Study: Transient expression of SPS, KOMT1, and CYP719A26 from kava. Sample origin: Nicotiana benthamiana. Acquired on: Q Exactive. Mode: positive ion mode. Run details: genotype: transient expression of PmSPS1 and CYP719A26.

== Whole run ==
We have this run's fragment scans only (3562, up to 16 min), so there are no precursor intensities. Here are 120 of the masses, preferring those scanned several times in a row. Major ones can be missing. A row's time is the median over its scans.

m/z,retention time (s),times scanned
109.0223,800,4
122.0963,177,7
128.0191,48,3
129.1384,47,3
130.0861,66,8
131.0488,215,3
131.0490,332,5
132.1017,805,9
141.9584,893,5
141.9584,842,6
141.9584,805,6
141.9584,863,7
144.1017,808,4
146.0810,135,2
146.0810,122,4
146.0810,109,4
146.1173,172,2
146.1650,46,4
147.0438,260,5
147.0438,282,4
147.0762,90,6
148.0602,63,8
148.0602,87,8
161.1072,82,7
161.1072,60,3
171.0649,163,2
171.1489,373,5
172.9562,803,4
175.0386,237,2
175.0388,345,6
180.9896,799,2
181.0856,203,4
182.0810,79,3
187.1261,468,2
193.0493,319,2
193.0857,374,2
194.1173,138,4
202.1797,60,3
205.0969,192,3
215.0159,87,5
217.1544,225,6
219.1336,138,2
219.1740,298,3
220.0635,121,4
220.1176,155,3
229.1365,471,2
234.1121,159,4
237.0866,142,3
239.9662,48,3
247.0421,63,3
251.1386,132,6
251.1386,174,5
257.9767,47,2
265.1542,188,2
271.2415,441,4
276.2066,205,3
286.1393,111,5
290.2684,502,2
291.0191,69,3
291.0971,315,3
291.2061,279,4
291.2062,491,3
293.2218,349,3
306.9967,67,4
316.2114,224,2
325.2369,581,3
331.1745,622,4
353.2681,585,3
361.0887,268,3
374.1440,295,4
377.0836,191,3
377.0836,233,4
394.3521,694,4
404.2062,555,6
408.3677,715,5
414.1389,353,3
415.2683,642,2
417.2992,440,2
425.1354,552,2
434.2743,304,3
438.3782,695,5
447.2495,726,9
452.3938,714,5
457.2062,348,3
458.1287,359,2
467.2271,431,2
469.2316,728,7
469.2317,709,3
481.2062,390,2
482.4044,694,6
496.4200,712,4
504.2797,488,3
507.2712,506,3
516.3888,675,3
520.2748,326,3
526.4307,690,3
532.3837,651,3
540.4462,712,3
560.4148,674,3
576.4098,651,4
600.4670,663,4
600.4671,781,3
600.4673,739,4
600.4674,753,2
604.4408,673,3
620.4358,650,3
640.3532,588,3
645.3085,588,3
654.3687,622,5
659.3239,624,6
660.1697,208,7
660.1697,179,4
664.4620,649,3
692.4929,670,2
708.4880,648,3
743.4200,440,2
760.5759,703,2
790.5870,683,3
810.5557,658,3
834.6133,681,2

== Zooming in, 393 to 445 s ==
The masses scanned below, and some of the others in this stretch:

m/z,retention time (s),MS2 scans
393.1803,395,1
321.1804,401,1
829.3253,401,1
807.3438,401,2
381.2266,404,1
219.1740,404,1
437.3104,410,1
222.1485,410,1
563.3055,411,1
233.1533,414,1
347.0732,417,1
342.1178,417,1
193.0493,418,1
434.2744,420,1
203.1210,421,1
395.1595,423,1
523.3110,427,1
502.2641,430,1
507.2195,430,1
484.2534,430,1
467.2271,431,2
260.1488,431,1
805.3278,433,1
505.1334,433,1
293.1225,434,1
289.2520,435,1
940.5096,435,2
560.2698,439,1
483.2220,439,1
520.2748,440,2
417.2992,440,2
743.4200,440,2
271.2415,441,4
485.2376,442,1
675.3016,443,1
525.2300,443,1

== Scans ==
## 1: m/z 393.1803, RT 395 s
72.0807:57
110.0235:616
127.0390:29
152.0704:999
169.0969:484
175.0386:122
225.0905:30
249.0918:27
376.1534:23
C23H25N2O4+; most likely C23H24N2O4 as [M+H]+. No structure assigned.
Fragment ions: 72.0807: C4H10N+; 110.0235: C5H4NO2+; 152.0704: C8H10NO2+; 169.0969: C8H13N2O2+; 175.0386: C10H7O3+

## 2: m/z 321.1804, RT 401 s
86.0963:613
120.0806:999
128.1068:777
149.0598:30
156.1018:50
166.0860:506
C17H25N2O4+; most likely C17H24N2O4 as [M+H]+. No structure assigned.
Possible structures for C17H24N2O4 [M+H]+ (probability): CC(=O)NC(CC(C)C)C(=O)NC(Cc1ccccc1)C(=O)O: 20%; CCC(C)C(NC(C)=O)C(=O)NC(Cc1ccccc1)C(=O)O (in silico): 16%; something else: 64%
Fragment ions: 86.0963: C5H12N+; 120.0806: C8H10N+; 128.1068: C7H14NO+; 156.1018: C8H14NO2+; 166.0860: C9H12NO2+

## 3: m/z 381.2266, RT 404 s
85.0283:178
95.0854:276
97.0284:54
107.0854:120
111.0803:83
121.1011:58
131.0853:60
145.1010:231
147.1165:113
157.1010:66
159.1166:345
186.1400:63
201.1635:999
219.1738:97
Composition C21H33O6+; not identified further.
Fragment ions: 85.0283: C4H5O2+; 95.0854: C7H11+; 97.0284: C5H5O2+; 107.0854: C8H11+; 111.0803: C7H11O+; 121.1011: C9H13+; 131.0853: C10H11+; 145.1010: C11H13+; 147.1165: C11H15+; 157.1010: C12H13+; 159.1166: C12H15+; 201.1635: C15H21+; 219.1738: C15H23O+

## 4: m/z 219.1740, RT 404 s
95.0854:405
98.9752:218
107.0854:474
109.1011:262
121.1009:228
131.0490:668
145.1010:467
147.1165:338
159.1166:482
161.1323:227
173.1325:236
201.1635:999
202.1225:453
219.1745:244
Composition C15H23O+; not identified further.
Fragment ions: 95.0854: C7H11+; 107.0854: C8H11+; 109.1011: C8H13+; 121.1009: C9H13+ loss of C6H10O; 145.1010: C11H13+ loss of C4H10O; 147.1165: C11H15+ loss of C4H8O; 159.1166: C12H15+ loss of C3H8O; 161.1323: C12H17+ loss of C3H6O; 173.1325: C13H17+ loss of C2H6O; 201.1635: C15H21+ loss of H2O; 219.1745: C15H23O+ (precursor)

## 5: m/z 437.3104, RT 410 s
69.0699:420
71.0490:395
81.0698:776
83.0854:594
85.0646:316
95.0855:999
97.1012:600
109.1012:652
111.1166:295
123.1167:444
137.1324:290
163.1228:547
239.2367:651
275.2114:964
C22H45O8+; most likely C22H44O8 as [M+H]+. No structure assigned.
Fragment ions: 69.0699: C5H9+; 71.0490: C4H7O+; 81.0698: C6H9+; 83.0854: C6H11+; 85.0646: C5H9O+; 95.0855: C7H11+; 97.1012: C7H13+; 109.1012: C8H13+; 111.1166: C8H15+; 123.1167: C9H15+; 137.1324: C10H17+; 239.2367: C16H31O+

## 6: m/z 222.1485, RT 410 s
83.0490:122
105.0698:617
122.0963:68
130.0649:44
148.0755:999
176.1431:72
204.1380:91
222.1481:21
Composition C13H20NO2+; not identified further.
Fragment ions: 83.0490: C5H7O+; 105.0698: C8H9+; 122.0963: C8H12N+; 148.0755: C9H10NO+ loss of C4H10O; 176.1431: C12H18N+ loss of CH2O2; 204.1380: C13H18NO+ loss of H2O; 222.1481: C13H20NO2+ (precursor)

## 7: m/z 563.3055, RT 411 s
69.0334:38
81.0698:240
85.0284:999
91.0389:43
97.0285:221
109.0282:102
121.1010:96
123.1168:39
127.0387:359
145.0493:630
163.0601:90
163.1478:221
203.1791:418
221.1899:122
Composition C27H47O12+; not identified further.
Fragment ions: 81.0698: C6H9+; 85.0284: C4H5O2+; 91.0389: C3H7O3+; 97.0285: C5H5O2+; 109.0282: C6H5O2+; 121.1010: C9H13+; 127.0387: C6H7O3+; 145.0493: C6H9O4+; 163.0601: C6H11O5+; 163.1478: C12H19+; 203.1791: C15H23+; 221.1899: C15H25O+

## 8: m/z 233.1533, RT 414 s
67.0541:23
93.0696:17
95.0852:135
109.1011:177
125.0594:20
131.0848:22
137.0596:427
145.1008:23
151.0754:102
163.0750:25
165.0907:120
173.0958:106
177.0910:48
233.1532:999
C15H21O2+; most likely C15H20O2 as [M+H]+. No structure assigned.
Fragment ions: 67.0541: C5H7+; 93.0696: C7H9+; 95.0852: C7H11+; 109.1011: C8H13+; 125.0594: C7H9O2+; 131.0848: C10H11+; 137.0596: C8H9O2+ loss of C7H12; 145.1008: C11H13+ loss of C4H8O2; 151.0754: C9H11O2+ loss of C6H10; 163.0750: C10H11O2+ loss of C5H10; 165.0907: C10H13O2+ loss of C5H8; 173.0958: C12H13O+ loss of C3H8O; 177.0910: C11H13O2+ loss of C4H8; 233.1532: C15H21O2+ (precursor)

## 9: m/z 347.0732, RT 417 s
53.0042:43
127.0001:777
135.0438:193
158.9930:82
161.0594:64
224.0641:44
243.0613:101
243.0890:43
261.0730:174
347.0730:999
Tentative composition C15H16NaO8+.
Fragment ions: 127.0001: C3H4NaO4+; 135.0438: C8H7O2+; 158.9930: C5H3O6+; 161.0594: C10H9O2+; 261.0730: C12H14NaO5+ loss of C3H2O3; 347.0730: C15H16NaO8+ (precursor)

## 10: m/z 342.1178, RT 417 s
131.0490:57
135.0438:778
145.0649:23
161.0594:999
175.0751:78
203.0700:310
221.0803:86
Composition C15H20NO8+; not identified further.
Fragment ions: 131.0490: C9H7O+; 135.0438: C8H7O2+; 161.0594: C10H9O2+; 175.0751: C11H11O2+; 203.0700: C12H11O3+; 221.0803: C12H13O4+

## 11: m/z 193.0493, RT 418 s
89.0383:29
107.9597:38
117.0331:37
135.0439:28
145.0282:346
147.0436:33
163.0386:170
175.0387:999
Tentatively Methylenedioxycinnamic acid, O=C(O)C=Cc1ccc2c(c1)OCO2 (C10H8O4, [M+H]+).
Possible structures for C10H8O4 [M+H]+ (probability): Methylenedioxycinnamic acid, O=C(O)C=Cc1ccc2c(c1)OCO2: 62%; 2-(1,3-benzodioxin-4-ylidene)acetic acid, O=C(O)C=C1OCOc2ccccc21: 6%; something else: 32%
Fragment ions: 145.0282: C9H5O2+ loss of CH4O2; 163.0386: C9H7O3+ loss of CH2O; 175.0387: C10H7O3+ loss of H2O

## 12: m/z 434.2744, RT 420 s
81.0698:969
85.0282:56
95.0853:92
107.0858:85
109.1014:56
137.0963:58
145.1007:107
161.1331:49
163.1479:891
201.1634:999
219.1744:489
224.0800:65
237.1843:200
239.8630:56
C21H40NO8+; most likely C21H36O8 as [M+NH4]+. No structure assigned. Likely class: Prenol lipids.
Fragment ions: 81.0698: C6H9+; 85.0282: C4H5O2+; 95.0853: C7H11+; 107.0858: C8H11+; 109.1014: C8H13+; 137.0963: C9H13O+; 145.1007: C11H13+; 161.1331: C12H17+; 163.1479: C12H19+; 201.1634: C15H21+; 219.1744: C15H23O+; 237.1843: C15H25O2+

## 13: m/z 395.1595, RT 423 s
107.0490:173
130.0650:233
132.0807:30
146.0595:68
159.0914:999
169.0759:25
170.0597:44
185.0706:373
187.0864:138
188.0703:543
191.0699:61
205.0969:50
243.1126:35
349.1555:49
C22H23N2O5+; most likely C22H22N2O5 as [M+H]+. No structure assigned.
Possible structures for C22H22N2O5 [M+H]+ (probability): O=C(CCc1ccc(O)cc1)CC(=O)NC(Cc1c[nH]c2ccccc12)C(=O)O (in silico): 21%; something else: 79%
Fragment ions: 107.0490: C7H7O+; 130.0650: C9H8N+; 146.0595: C9H8NO+; 159.0914: C10H11N2+; 170.0597: C11H8NO+; 185.0706: C11H9N2O+; 187.0864: C11H11N2O+; 188.0703: C11H10NO2+; 191.0699: C11H11O3+; 205.0969: C11H13N2O2+

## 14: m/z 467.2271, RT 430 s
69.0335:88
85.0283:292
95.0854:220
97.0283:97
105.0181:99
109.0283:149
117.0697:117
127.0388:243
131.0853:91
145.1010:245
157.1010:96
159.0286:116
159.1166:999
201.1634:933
Composition C24H35O9+; not identified further. Likely class: Prenol lipids.
Fragment ions: 69.0335: C4H5O+; 85.0283: C4H5O2+; 95.0854: C7H11+; 97.0283: C5H5O2+; 105.0181: C3H5O4+; 109.0283: C6H5O2+; 117.0697: C9H9+; 127.0388: C6H7O3+; 131.0853: C10H11+; 145.1010: C11H13+; 157.1010: C12H13+; 159.0286: C6H7O5+; 159.1166: C12H15+; 201.1634: C15H21+

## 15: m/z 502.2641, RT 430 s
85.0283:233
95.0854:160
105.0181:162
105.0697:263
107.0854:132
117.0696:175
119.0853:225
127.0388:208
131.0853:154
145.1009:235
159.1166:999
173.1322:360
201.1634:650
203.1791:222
C24H40NO10+; most likely C24H36O10 as [M+NH4]+. No structure assigned. Likely class: Prenol lipids.
Fragment ions: 85.0283: C4H5O2+; 95.0854: C7H11+; 105.0181: C3H5O4+; 105.0697: C8H9+; 107.0854: C8H11+; 117.0696: C9H9+; 119.0853: C9H11+; 127.0388: C6H7O3+; 131.0853: C10H11+; 145.1009: C11H13+; 159.1166: C12H15+; 173.1322: C13H17+; 201.1634: C15H21+; 203.1791: C15H23+

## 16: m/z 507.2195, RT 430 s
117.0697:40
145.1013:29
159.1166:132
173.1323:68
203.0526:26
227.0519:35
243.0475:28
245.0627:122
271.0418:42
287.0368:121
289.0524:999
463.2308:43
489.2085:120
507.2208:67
Comes out with scan 15, and together they fit one molecule, C24H36O10, as [M+NH4]+ there and [M+Na]+ here. That would make the ion C24H36NaO10+.
Fragment ions: 159.1166: C12H15+; 173.1323: C13H17+; 245.0627: C8H14NaO7+; 271.0418: C9H12NaO8+; 287.0368: C9H12NaO9+; 289.0524: C9H14NaO9+; 463.2308: C23H36NaO8+ loss of CO2; 489.2085: C24H34NaO9+ loss of H2O; 507.2208: C24H36NaO10+ (precursor)

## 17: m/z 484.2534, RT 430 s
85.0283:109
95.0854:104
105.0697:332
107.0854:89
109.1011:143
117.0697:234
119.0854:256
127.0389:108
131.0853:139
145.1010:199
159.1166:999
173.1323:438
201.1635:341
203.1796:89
C24H38NO9+; most likely C24H34O9 as [M+NH4]+. No structure assigned.
Fragment ions: 85.0283: C4H5O2+; 95.0854: C7H11+; 105.0697: C8H9+; 107.0854: C8H11+; 109.1011: C8H13+; 117.0697: C9H9+; 119.0854: C9H11+; 127.0389: C6H7O3+; 131.0853: C10H11+; 145.1010: C11H13+; 159.1166: C12H15+; 173.1323: C13H17+; 201.1635: C15H21+; 203.1796: C15H23+

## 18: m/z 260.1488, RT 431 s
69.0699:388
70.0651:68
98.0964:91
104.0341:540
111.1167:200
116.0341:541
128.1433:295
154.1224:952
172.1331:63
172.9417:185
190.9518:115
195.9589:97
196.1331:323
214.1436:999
C12H22NO5+; most likely C12H21NO5 as [M+H]+. No structure assigned.
Fragment ions: 69.0699: C5H9+; 70.0651: C4H8N+; 98.0964: C6H12N+; 104.0341: C3H6NO3+; 111.1167: C8H15+; 116.0341: C4H6NO3+; 128.1433: C8H18N+; 154.1224: C9H16NO+; 172.1331: C9H18NO2+ loss of C3H4O3; 196.1331: C11H18NO2+ loss of CH2O2 + H2O; 214.1436: C11H20NO3+ loss of CH2O2

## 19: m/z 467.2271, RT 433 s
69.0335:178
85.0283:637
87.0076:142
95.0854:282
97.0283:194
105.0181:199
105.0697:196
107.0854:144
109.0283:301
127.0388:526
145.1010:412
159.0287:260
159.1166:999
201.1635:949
Comes out with scan 15, and together they fit one molecule, C24H36O10, as [M+NH4]+ there and [M+H-H2O]+ here. The ion is then C24H35O9+.
Fragment ions: 69.0335: C4H5O+; 85.0283: C4H5O2+; 87.0076: C3H3O3+; 95.0854: C7H11+; 97.0283: C5H5O2+; 105.0181: C3H5O4+; 105.0697: C8H9+; 107.0854: C8H11+; 109.0283: C6H5O2+; 127.0388: C6H7O3+; 145.1010: C11H13+; 159.0287: C6H7O5+; 159.1166: C12H15+; 201.1635: C15H21+

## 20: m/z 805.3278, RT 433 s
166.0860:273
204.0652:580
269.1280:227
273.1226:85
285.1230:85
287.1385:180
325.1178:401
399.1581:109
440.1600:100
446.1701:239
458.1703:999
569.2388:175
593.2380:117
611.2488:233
Level 3: C41H48N4O13 | [M+H]+ | Ep-PxB-5 or isomer | C=CC1=C(C)C(=Cc2[nH]c(C3c4[nH]c(Cc5[nH]c(C=O)c(C)c5CCOC5OC(CO)C(O)C(O)C5O)c(C)c4C(=O)C3C(=O)OC)c(CCC(=O)O)c2C)NC1=O.
Fragment ions: 166.0860: C9H12NO2+; 204.0652: C11H10NO3+; 269.1280: C16H17N2O2+; 273.1226: C15H17N2O3+; 287.1385: C16H19N2O3+; 325.1178: C18H17N2O4+; 399.1581: C26H23O4+; 440.1600: C26H22N3O4+; 446.1701: C25H24N3O5+; 458.1703: C26H24N3O5+

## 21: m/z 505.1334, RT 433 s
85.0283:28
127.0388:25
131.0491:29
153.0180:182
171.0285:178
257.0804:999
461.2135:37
C24H25O12+; most likely C24H24O12 as [M+H]+. No structure assigned.
Possible structures for C24H24O12 [M+H]+ (probability): O=C(O)CC(=O)OCC1OC(Oc2cc(O)c3c(c2)OC(c2ccccc2)CC3=O)C(O)C(O)C1O (in silico): 21%; something else: 79%
Fragment ions: 153.0180: C7H5O4+; 171.0285: C7H7O5+; 257.0804: C15H13O4+

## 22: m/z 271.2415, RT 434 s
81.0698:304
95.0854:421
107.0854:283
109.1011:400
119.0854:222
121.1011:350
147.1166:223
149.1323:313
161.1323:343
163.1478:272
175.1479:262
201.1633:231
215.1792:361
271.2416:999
Composition C20H31+; not identified further.
Fragment ions: 81.0698: C6H9+; 95.0854: C7H11+; 107.0854: C8H11+; 109.1011: C8H13+; 119.0854: C9H11+; 121.1011: C9H13+; 147.1166: C11H15+; 149.1323: C11H17+; 161.1323: C12H17+; 163.1478: C12H19+; 175.1479: C13H19+ loss of C7H12; 201.1633: C15H21+ loss of C5H10; 215.1792: C16H23+ loss of C4H8; 271.2416: C20H31+ (precursor)

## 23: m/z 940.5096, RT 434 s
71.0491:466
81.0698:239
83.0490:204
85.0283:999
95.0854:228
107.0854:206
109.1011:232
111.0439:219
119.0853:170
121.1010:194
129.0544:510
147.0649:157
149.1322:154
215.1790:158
Hexsose-deoxyHexose + Hexsose-deoxyHexose + C20H32, C=CC(C)(CCC=C(C)CCC=C(C)CCC=C(C)COC1OC(COC2OC(C)C(O)C(O)C2O)C(O)C(O)C1O)OC1OC(CO)C(OC2OC(C)C(O)C(O)C2O)C(O)C1O or a close isomer (C44H74O20, [M+NH4]+).
Fragment ions: 71.0491: C4H7O+; 81.0698: C6H9+; 83.0490: C5H7O+; 85.0283: C4H5O2+; 95.0854: C7H11+; 107.0854: C8H11+; 109.1011: C8H13+; 111.0439: C6H7O2+; 119.0853: C9H11+; 121.1010: C9H13+; 129.0544: C6H9O3+; 147.0649: C6H11O4+; 149.1322: C11H17+; 215.1790: C16H23+

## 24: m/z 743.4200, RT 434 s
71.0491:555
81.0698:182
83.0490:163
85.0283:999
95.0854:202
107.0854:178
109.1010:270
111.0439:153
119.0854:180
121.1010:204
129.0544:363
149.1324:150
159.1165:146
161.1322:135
Composition C38H63O14+; not identified further.
Fragment ions: 71.0491: C4H7O+; 81.0698: C6H9+; 83.0490: C5H7O+; 85.0283: C4H5O2+; 95.0854: C7H11+; 107.0854: C8H11+; 109.1010: C8H13+; 111.0439: C6H7O2+; 119.0854: C9H11+; 121.1010: C9H13+; 129.0544: C6H9O3+; 149.1324: C11H17+; 159.1165: C12H15+; 161.1322: C12H17+

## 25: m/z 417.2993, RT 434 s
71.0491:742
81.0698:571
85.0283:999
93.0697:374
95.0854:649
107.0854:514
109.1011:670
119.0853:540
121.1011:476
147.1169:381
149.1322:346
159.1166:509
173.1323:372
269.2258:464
Composition C26H41O4+; not identified further.
Fragment ions: 71.0491: C4H7O+; 81.0698: C6H9+; 85.0283: C4H5O2+; 93.0697: C7H9+; 95.0854: C7H11+; 107.0854: C8H11+; 109.1011: C8H13+; 119.0853: C9H11+; 121.1011: C9H13+; 147.1169: C11H15+; 149.1322: C11H17+; 159.1166: C12H15+; 173.1323: C13H17+; 269.2258: C20H29+

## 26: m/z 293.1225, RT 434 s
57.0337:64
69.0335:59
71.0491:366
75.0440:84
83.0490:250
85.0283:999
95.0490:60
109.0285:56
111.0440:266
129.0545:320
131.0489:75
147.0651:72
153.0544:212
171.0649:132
Composition C12H21O8+; not identified further.
Fragment ions: 57.0337: C3H5O+; 69.0335: C4H5O+; 71.0491: C4H7O+; 75.0440: C3H7O2+; 83.0490: C5H7O+; 85.0283: C4H5O2+; 95.0490: C6H7O+; 109.0285: C6H5O2+; 111.0440: C6H7O2+; 129.0545: C6H9O3+; 131.0489: C9H7O+; 147.0651: C6H11O4+; 153.0544: C8H9O3+; 171.0649: C8H11O4+

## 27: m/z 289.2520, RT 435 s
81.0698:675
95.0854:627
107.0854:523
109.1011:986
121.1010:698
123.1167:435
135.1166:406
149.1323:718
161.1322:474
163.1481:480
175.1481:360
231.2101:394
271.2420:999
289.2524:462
Composition C20H33O+; not identified further.
Fragment ions: 81.0698: C6H9+; 95.0854: C7H11+; 107.0854: C8H11+; 109.1011: C8H13+; 121.1010: C9H13+; 123.1167: C9H15+; 135.1166: C10H15+; 149.1323: C11H17+; 161.1322: C12H17+; 163.1481: C12H19+; 175.1481: C13H19+; 231.2101: C17H27+ loss of C3H6O; 271.2420: C20H31+ loss of H2O; 289.2524: C20H33O+ (precursor)

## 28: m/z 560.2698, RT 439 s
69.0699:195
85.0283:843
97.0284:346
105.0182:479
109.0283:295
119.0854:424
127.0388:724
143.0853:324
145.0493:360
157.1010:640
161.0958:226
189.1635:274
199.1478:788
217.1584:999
C26H42NO12+; most likely C26H38O12 as [M+NH4]+. No structure assigned.
Fragment ions: 69.0699: C5H9+; 85.0283: C4H5O2+; 97.0284: C5H5O2+; 105.0182: C3H5O4+; 109.0283: C6H5O2+; 119.0854: C9H11+; 127.0388: C6H7O3+; 143.0853: C11H11+; 145.0493: C6H9O4+; 157.1010: C12H13+; 161.0958: C11H13O+; 189.1635: C14H21+; 199.1478: C15H19+; 217.1584: C15H21O+

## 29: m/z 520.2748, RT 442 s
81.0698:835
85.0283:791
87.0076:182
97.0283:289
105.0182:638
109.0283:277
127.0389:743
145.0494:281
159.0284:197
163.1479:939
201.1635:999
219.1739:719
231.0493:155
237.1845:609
C24H42NO11+; most likely C24H38O11 as [M+NH4]+. No structure assigned.
Fragment ions: 81.0698: C6H9+; 85.0283: C4H5O2+; 87.0076: C3H3O3+; 97.0283: C5H5O2+; 105.0182: C3H5O4+; 109.0283: C6H5O2+; 127.0389: C6H7O3+; 145.0494: C6H9O4+; 159.0284: C6H7O5+; 163.1479: C12H19+; 201.1635: C15H21+; 219.1739: C15H23O+; 231.0493: C9H11O7+; 237.1845: C15H25O2+

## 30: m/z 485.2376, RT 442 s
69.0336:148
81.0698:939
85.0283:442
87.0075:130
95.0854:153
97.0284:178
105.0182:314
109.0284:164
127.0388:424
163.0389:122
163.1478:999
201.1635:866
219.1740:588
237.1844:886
Comes out with scan 29, and together they fit one molecule, C24H38O11, as [M+NH4]+ there and [M+H-H2O]+ here. So this ion is probably C24H37O10+.
Fragment ions: 69.0336: C4H5O+; 81.0698: C6H9+; 85.0283: C4H5O2+; 87.0075: C3H3O3+; 95.0854: C7H11+; 97.0284: C5H5O2+; 105.0182: C3H5O4+; 109.0284: C6H5O2+; 127.0388: C6H7O3+; 163.0389: C9H7O3+; 163.1478: C12H19+; 201.1635: C15H21+; 219.1740: C15H23O+; 237.1844: C15H25O2+

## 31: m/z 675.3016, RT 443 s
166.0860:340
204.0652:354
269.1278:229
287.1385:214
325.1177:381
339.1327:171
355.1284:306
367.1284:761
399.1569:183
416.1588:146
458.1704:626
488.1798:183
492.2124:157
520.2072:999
C36H43N4O9+; most likely C36H42N4O9 as [M+H]+. No structure assigned.
Fragment ions: 166.0860: C9H12NO2+; 204.0652: C11H10NO3+; 269.1278: C16H17N2O2+; 287.1385: C16H19N2O3+; 325.1177: C18H17N2O4+; 339.1327: C19H19N2O4+; 355.1284: C19H19N2O5+; 367.1284: C20H19N2O5+; 399.1569: C24H21N3O3+•; 416.1588: C24H22N3O4+; 458.1704: C26H24N3O5+; 488.1798: C27H26N3O6+; 492.2124: C27H30N3O6+; 520.2072: C28H30N3O7+

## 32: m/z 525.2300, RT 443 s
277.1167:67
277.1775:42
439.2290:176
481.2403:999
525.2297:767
Appears at about the same time as scan 29, and the two masses fit one molecule, C24H38O11, as [M+NH4]+ there and [M+Na]+ here. That would make the ion C24H38NaO11+.
Fragment ions: 277.1775: C15H26NaO3+; 439.2290: C21H36NaO8+ loss of C3H2O3; 481.2403: C23H38NaO9+ loss of CO2; 525.2297: C24H38NaO11+ (precursor)

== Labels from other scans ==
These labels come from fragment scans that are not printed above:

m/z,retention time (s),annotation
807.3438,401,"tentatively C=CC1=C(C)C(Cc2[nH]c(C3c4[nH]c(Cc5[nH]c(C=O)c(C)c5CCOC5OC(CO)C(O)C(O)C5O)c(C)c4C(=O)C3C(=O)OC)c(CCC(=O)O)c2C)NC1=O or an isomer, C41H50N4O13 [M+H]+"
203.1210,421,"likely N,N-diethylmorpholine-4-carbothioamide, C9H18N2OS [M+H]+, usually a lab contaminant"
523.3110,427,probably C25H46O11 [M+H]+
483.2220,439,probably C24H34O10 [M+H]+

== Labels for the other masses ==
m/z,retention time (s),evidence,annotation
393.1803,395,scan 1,probably C23H24N2O4 [M+H]+
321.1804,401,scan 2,probably C17H24N2O4 [M+H]+
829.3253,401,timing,probably [M+Na]+ of the molecule that gives 807.3438 (C41H50N4O13)
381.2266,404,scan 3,C21H33O6+
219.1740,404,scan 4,C15H23O+
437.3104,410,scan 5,probably C22H44O8 [M+H]+
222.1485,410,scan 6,C13H20NO2+
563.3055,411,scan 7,C27H47O12+
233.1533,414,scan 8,probably C15H20O2 [M+H]+
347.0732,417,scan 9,tentatively C15H16NaO8+
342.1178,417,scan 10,C15H20NO8+
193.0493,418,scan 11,"tentatively Methylenedioxycinnamic acid, C10H8O4 [M+H]+"
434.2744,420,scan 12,probably C21H36O8 [M+NH4]+
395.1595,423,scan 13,probably C22H22N2O5 [M+H]+
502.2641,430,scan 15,probably C24H36O10 [M+NH4]+
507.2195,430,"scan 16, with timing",probably [M+Na]+ of the molecule that gives 502.2641 (C24H36O10)
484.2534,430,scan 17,probably C24H34O9 [M+NH4]+
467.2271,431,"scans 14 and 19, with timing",probably [M+H-H2O]+ of the molecule that gives 502.2641 (C24H36O10)
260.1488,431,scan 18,probably C12H21NO5 [M+H]+
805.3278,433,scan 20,"tentatively Ep-PxB-5 or an isomer, C41H48N4O13 [M+H]+"
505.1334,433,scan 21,probably C24H24O12 [M+H]+
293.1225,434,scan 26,C12H21O8+
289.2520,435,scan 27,C20H33O+
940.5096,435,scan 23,"Hexsose-deoxyHexose + Hexsose-deoxyHexose + C20H32 or an isomer, C44H74O20 [M+NH4]+"
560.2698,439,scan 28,probably C26H38O12 [M+NH4]+
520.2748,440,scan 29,probably C24H38O11 [M+NH4]+
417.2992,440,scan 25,C26H41O4+
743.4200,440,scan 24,C38H63O14+
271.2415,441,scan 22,C20H31+
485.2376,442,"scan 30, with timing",probably [M+H-H2O]+ of the molecule that gives 520.2748 (C24H38O11)
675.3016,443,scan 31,probably C36H42N4O9 [M+H]+
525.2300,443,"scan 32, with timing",probably [M+Na]+ of the molecule that gives 520.2748 (C24H38O11)

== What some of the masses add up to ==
- At 401 s, 2 masses probably come from one molecule, tentatively C=CC1=C(C)C(Cc2[nH]c(C3c4[nH]c(Cc5[nH]c(C=O)c(C)c5CCOC5OC(CO)C(O)C(O)C5O)c(C)c4C(=O)C3C(=O)OC)c(CCC(=O)O)c2C)NC1=O or an isomer (C41H50N4O13): 807.3438 [M+H]+ and 829.3253 [M+Na]+.
- At 430 s, 3 masses probably come from one molecule, C24H36O10: 502.2641 [M+NH4]+, 507.2195 [M+Na]+ and 467.2271 [M+H-H2O]+.
- At 440 s, 3 masses probably come from one molecule, C24H38O11: 520.2748 [M+NH4]+, 525.2300 [M+Na]+ and 485.2376 [M+H-H2O]+.